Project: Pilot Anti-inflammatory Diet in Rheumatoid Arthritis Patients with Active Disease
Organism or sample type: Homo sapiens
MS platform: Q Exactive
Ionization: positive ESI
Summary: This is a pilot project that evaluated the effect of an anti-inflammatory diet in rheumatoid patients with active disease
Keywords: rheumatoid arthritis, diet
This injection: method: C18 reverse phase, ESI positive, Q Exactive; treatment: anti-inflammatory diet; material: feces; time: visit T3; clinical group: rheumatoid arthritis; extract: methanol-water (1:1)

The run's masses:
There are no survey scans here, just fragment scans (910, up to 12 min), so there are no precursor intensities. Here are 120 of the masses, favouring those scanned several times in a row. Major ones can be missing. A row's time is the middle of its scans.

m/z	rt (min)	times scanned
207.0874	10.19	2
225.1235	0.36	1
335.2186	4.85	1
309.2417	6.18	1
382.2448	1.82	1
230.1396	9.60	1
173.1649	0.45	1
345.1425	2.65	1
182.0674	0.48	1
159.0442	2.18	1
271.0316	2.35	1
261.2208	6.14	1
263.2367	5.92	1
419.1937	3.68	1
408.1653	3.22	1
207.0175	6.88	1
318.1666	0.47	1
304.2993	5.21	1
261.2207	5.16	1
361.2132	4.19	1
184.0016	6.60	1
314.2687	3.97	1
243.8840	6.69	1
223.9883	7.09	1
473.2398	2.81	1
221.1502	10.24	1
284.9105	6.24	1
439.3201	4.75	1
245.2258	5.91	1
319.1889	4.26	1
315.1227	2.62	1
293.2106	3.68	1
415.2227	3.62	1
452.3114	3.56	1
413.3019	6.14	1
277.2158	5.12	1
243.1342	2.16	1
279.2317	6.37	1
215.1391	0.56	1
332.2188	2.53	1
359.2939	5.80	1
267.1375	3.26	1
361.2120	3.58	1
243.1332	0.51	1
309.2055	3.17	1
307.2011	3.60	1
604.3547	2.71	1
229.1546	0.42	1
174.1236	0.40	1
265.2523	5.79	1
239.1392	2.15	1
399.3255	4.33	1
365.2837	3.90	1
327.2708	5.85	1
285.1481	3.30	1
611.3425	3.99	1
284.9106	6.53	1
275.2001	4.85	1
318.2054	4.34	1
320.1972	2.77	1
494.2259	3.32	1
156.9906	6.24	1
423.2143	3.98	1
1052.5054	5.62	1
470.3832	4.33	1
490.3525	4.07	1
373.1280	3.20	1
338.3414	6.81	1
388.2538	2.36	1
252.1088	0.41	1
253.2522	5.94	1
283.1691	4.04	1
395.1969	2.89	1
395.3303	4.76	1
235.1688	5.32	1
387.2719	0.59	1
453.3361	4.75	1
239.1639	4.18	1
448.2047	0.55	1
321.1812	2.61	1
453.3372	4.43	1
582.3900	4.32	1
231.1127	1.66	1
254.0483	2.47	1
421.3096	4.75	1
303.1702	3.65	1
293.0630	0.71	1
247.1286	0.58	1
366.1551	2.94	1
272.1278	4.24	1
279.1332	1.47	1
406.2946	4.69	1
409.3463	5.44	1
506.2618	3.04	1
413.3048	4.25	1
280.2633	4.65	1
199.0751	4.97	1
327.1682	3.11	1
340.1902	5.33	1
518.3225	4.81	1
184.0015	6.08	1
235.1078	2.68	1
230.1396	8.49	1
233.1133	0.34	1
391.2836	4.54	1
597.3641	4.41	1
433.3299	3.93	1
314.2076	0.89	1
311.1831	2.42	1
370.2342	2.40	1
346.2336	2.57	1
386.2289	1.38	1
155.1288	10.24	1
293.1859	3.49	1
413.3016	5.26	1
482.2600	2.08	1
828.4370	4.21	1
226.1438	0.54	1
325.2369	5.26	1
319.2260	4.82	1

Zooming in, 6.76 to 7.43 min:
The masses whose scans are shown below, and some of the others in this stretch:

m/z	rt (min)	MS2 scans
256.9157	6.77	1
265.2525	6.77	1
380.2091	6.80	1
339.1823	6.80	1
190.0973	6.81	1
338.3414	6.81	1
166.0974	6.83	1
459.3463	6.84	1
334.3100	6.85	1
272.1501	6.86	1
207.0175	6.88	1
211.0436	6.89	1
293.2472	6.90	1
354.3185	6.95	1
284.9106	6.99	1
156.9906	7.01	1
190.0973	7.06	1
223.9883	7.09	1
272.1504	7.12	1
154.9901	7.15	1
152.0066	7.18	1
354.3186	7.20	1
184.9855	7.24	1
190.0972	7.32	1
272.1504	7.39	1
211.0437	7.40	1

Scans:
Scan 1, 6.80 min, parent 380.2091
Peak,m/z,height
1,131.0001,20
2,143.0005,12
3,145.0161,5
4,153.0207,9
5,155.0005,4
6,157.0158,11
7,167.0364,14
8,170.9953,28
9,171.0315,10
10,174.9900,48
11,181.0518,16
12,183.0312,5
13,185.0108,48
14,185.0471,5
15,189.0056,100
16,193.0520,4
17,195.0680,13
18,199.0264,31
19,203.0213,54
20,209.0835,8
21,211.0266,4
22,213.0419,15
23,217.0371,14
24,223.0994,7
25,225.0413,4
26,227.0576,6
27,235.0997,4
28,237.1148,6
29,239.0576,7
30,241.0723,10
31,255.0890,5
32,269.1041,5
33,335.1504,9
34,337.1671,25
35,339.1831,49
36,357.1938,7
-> Likely metal adduct ion. (p = 0.87)

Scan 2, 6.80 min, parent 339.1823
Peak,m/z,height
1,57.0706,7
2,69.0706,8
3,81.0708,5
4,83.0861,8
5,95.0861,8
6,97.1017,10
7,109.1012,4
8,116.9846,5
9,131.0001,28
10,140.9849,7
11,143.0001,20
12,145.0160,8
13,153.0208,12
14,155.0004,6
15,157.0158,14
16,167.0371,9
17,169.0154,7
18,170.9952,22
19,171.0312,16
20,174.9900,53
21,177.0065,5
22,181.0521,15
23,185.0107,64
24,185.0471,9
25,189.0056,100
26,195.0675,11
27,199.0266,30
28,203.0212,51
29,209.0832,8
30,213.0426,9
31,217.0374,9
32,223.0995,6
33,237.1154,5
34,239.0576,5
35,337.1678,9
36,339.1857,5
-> Probably not a sample metabolite as such: nickel adduct ion, NiC18H33O2+. (p = 0.64)

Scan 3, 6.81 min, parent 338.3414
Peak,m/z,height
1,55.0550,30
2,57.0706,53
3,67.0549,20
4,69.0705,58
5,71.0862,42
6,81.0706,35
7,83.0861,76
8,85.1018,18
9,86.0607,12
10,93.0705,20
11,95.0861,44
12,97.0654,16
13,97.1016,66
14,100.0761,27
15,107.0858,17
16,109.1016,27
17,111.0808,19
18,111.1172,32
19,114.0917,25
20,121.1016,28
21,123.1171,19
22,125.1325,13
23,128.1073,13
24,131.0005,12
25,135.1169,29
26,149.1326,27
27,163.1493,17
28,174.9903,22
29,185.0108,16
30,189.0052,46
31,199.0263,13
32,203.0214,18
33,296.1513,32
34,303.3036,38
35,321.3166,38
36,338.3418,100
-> A weak lead: FA 22:1 amide, C22H43NO, [M+H]+. (p = 0.57).
Assigned peaks:
m/z 338.3418 C22H44NO+ (precursor)
m/z 321.3166 C22H41O+
m/z 163.1493 C12H19+
m/z 149.1326 C11H17+
m/z 135.1169 C10H15+
m/z 128.1073 C7H14NO+
m/z 125.1325 C9H17+
m/z 123.1171 C9H15+
m/z 121.1016 C9H13+
m/z 114.0917 C6H12NO+
m/z 111.1172 C8H15+
m/z 111.0808 C7H11O+
m/z 109.1016 C8H13+
m/z 107.0858 C8H11+
m/z 100.0761 C5H10NO+
m/z 97.1016 C7H13+
m/z 97.0654 C6H9O+
m/z 95.0861 C7H11+
m/z 93.0705 C7H9+
m/z 86.0607 C4H8NO+
m/z 85.1018 C6H13+
m/z 83.0861 C6H11+
m/z 81.0706 C6H9+
m/z 71.0862 C5H11+
m/z 69.0705 C5H9+
m/z 67.0549 C5H7+
m/z 57.0706 C4H9+
m/z 55.0550 C4H7+

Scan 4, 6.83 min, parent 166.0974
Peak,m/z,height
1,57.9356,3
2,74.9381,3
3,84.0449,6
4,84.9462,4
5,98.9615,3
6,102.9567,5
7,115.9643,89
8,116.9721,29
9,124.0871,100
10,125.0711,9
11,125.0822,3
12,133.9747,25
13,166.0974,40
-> The ion is C8H12N3O+. A better scan would help confirm this. Some main peaks are unassigned, so the spectrum may be mixed.

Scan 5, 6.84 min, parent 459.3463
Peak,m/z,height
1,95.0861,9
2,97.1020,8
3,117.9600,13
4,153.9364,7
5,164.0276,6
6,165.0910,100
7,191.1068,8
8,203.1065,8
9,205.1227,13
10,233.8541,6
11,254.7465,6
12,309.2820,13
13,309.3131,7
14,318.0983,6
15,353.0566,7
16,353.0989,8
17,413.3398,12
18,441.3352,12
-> The ion is C29H47O4+. (p = 0.98).
Assigned peaks:
m/z 441.3352 C29H45O3+
m/z 205.1227 C13H17O2+
m/z 203.1065 C13H15O2+
m/z 191.1068 C12H15O2+
m/z 165.0910 C10H13O2+
m/z 97.1020 C7H13+
m/z 95.0861 C7H11+

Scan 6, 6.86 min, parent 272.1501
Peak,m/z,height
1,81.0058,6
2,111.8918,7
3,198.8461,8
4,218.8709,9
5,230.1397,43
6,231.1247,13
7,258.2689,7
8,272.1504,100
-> Neutral losses: C2H2O to 230.1397.

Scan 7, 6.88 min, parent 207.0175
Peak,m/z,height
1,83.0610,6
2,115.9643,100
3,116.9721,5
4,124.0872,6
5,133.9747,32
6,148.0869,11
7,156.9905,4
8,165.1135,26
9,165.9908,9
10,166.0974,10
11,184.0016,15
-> Small ions: 83.0610 C4H7N2+.

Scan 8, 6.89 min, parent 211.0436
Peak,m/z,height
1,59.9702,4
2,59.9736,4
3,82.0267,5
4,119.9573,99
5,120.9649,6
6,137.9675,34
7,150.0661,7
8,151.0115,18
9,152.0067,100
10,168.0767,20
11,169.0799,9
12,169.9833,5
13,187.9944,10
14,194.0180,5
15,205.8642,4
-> Formula candidates: C6H16BrN2O+, score 0.11.

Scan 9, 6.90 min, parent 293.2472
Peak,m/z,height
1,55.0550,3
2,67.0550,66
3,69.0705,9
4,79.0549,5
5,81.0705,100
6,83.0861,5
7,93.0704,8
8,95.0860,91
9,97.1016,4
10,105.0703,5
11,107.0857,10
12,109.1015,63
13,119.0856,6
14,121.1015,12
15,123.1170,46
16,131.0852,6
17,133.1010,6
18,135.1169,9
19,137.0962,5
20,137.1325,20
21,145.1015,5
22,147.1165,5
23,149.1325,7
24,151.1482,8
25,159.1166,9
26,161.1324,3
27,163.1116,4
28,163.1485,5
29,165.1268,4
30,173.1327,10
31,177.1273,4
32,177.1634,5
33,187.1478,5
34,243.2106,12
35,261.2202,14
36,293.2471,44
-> A weak lead: FA 18:3 methyl ester, C19H32O2, [M+H]+. (p = 0.59).
Assigned peaks:
m/z 293.2471 C19H33O2+ (precursor)
m/z 243.2106 C18H27+
m/z 177.1634 C13H21+
m/z 177.1273 C12H17O+
m/z 165.1268 C11H17O+
m/z 163.1485 C12H19+
m/z 163.1116 C11H15O+
m/z 159.1166 C12H15+
m/z 151.1482 C11H19+
m/z 149.1325 C11H17+
m/z 147.1165 C11H15+
m/z 145.1015 C11H13+
m/z 137.1325 C10H17+
m/z 137.0962 C9H13O+
m/z 135.1169 C10H15+
m/z 133.1010 C10H13+
m/z 131.0852 C10H11+
m/z 123.1170 C9H15+
m/z 121.1015 C9H13+
m/z 119.0856 C9H11+
m/z 109.1015 C8H13+
m/z 107.0857 C8H11+
m/z 105.0703 C8H9+
m/z 97.1016 C7H13+
m/z 95.0860 C7H11+
m/z 93.0704 C7H9+
m/z 83.0861 C6H11+
m/z 81.0705 C6H9+
m/z 79.0549 C6H7+
m/z 69.0705 C5H9+
m/z 67.0550 C5H7+

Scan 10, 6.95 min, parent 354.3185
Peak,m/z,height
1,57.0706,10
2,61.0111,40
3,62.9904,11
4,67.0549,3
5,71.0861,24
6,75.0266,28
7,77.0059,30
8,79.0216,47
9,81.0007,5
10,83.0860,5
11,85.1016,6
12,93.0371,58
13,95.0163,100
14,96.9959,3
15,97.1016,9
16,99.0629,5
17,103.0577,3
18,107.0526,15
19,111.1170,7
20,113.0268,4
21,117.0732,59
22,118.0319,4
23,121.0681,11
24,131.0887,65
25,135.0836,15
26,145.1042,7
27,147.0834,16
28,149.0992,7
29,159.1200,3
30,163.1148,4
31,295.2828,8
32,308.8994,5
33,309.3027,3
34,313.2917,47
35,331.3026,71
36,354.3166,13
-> Small ions: 111.1170 C8H15+, 97.1016 C7H13+, 85.1016 C6H13+, 83.0860 C6H11+, 71.0861 C5H11+.

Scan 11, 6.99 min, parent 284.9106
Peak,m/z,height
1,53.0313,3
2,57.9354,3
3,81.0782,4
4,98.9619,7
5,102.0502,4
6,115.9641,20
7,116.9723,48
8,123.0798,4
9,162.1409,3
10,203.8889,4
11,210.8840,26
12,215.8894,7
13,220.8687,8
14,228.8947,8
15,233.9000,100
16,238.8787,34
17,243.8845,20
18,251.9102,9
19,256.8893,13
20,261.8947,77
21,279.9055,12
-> Likely inorganic or metal-containing ion. (p = 0.80)

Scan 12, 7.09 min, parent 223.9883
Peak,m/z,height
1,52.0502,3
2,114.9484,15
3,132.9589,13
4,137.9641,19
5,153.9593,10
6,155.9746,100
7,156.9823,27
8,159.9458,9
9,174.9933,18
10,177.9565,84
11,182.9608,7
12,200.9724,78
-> Likely inorganic or metal-containing ion. (p = 0.80)

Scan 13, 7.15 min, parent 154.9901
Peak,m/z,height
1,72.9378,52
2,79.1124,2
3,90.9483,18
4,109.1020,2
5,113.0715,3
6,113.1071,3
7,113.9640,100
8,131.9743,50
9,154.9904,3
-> Likely inorganic or metal-containing ion. (p = 0.80)

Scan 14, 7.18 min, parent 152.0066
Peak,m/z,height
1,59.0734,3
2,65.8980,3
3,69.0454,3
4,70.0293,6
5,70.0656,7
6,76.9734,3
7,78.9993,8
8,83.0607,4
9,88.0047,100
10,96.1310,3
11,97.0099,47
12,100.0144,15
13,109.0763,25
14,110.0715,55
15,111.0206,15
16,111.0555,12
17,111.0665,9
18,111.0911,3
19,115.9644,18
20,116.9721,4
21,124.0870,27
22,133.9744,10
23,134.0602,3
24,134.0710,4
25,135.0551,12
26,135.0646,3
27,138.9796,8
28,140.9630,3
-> Tentative composition C3H3N3NaO3+. This ion alone may not settle the call. Some main peaks are unassigned, so the spectrum may be mixed.

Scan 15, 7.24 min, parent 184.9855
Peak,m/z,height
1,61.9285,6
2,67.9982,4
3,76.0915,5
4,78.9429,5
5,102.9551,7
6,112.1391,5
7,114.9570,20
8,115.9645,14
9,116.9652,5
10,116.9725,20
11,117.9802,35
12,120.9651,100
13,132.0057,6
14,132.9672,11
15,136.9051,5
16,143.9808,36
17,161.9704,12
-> Likely inorganic or metal-containing ion. A better scan would help confirm this. (p = 0.78)

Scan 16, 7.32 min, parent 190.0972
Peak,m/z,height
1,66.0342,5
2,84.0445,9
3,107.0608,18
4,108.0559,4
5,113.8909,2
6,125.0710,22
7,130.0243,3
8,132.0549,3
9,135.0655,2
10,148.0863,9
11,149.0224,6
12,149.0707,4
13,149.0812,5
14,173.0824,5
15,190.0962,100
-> Neutral losses: C2H2O to 148.0863. Formula candidates: C10H12N3O+, score 0.80. The first would be C10H11N3O as [M+H]+. If C10H12N3O+: peaks explained: 149.0707 C8H9N2O+, 148.0863 C8H10N3+, 132.0549 C7H6N3+, 125.0710 C6H9N2O+, 108.0559 C5H6N3+, 107.0608 C6H7N2+, 84.0445 C4H6NO+, 66.0342 C4H4N+.

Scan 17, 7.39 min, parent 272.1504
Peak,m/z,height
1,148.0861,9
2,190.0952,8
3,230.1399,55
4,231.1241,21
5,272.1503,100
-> Tentative composition C14H18N5O+. A better scan would help confirm this. (p = 0.71).
Assigned peaks:
m/z 272.1503 C14H18N5O+ (precursor)
m/z 231.1241 C12H15N4O+
m/z 230.1399 C12H16N5+

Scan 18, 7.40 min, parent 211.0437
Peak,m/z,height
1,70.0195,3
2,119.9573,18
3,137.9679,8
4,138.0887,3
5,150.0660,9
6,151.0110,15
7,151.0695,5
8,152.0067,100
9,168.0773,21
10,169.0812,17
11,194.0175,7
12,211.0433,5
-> Formula candidates: C6H16BrN2O+, score 0.11.

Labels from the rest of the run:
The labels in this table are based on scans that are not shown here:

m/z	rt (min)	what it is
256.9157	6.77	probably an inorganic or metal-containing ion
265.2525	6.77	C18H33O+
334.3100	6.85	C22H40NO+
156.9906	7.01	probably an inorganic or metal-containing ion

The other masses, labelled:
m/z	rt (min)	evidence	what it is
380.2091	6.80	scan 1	probably a metal adduct ion
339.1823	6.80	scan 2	probably a nickel adduct ion
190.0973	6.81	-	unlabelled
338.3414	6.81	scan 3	tentatively FA 22:1 amide, C22H43NO [M+H]+, usually a lab contaminant
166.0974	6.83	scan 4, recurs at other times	probably C8H12N3O+ (the spectrum may be mixed) (perhaps background, or a peak's tail)
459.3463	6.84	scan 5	C29H47O4+
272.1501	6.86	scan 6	unlabelled
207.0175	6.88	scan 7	unlabelled
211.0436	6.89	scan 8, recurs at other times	unlabelled (perhaps background, or a peak's tail)
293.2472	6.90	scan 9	tentatively FA 18:3 methyl ester, C19H32O2 [M+H]+
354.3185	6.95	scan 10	unlabelled
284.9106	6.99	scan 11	probably an inorganic or metal-containing ion
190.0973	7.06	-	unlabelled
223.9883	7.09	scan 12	probably an inorganic or metal-containing ion
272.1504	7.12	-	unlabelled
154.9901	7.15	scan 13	probably an inorganic or metal-containing ion
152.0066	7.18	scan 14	tentatively C3H3N3NaO3+ (the spectrum may be mixed)
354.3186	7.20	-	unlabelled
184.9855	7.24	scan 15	probably an inorganic or metal-containing ion
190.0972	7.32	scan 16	unlabelled
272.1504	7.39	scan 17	tentatively C14H18N5O+
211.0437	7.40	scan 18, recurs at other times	unlabelled (perhaps background, or a peak's tail)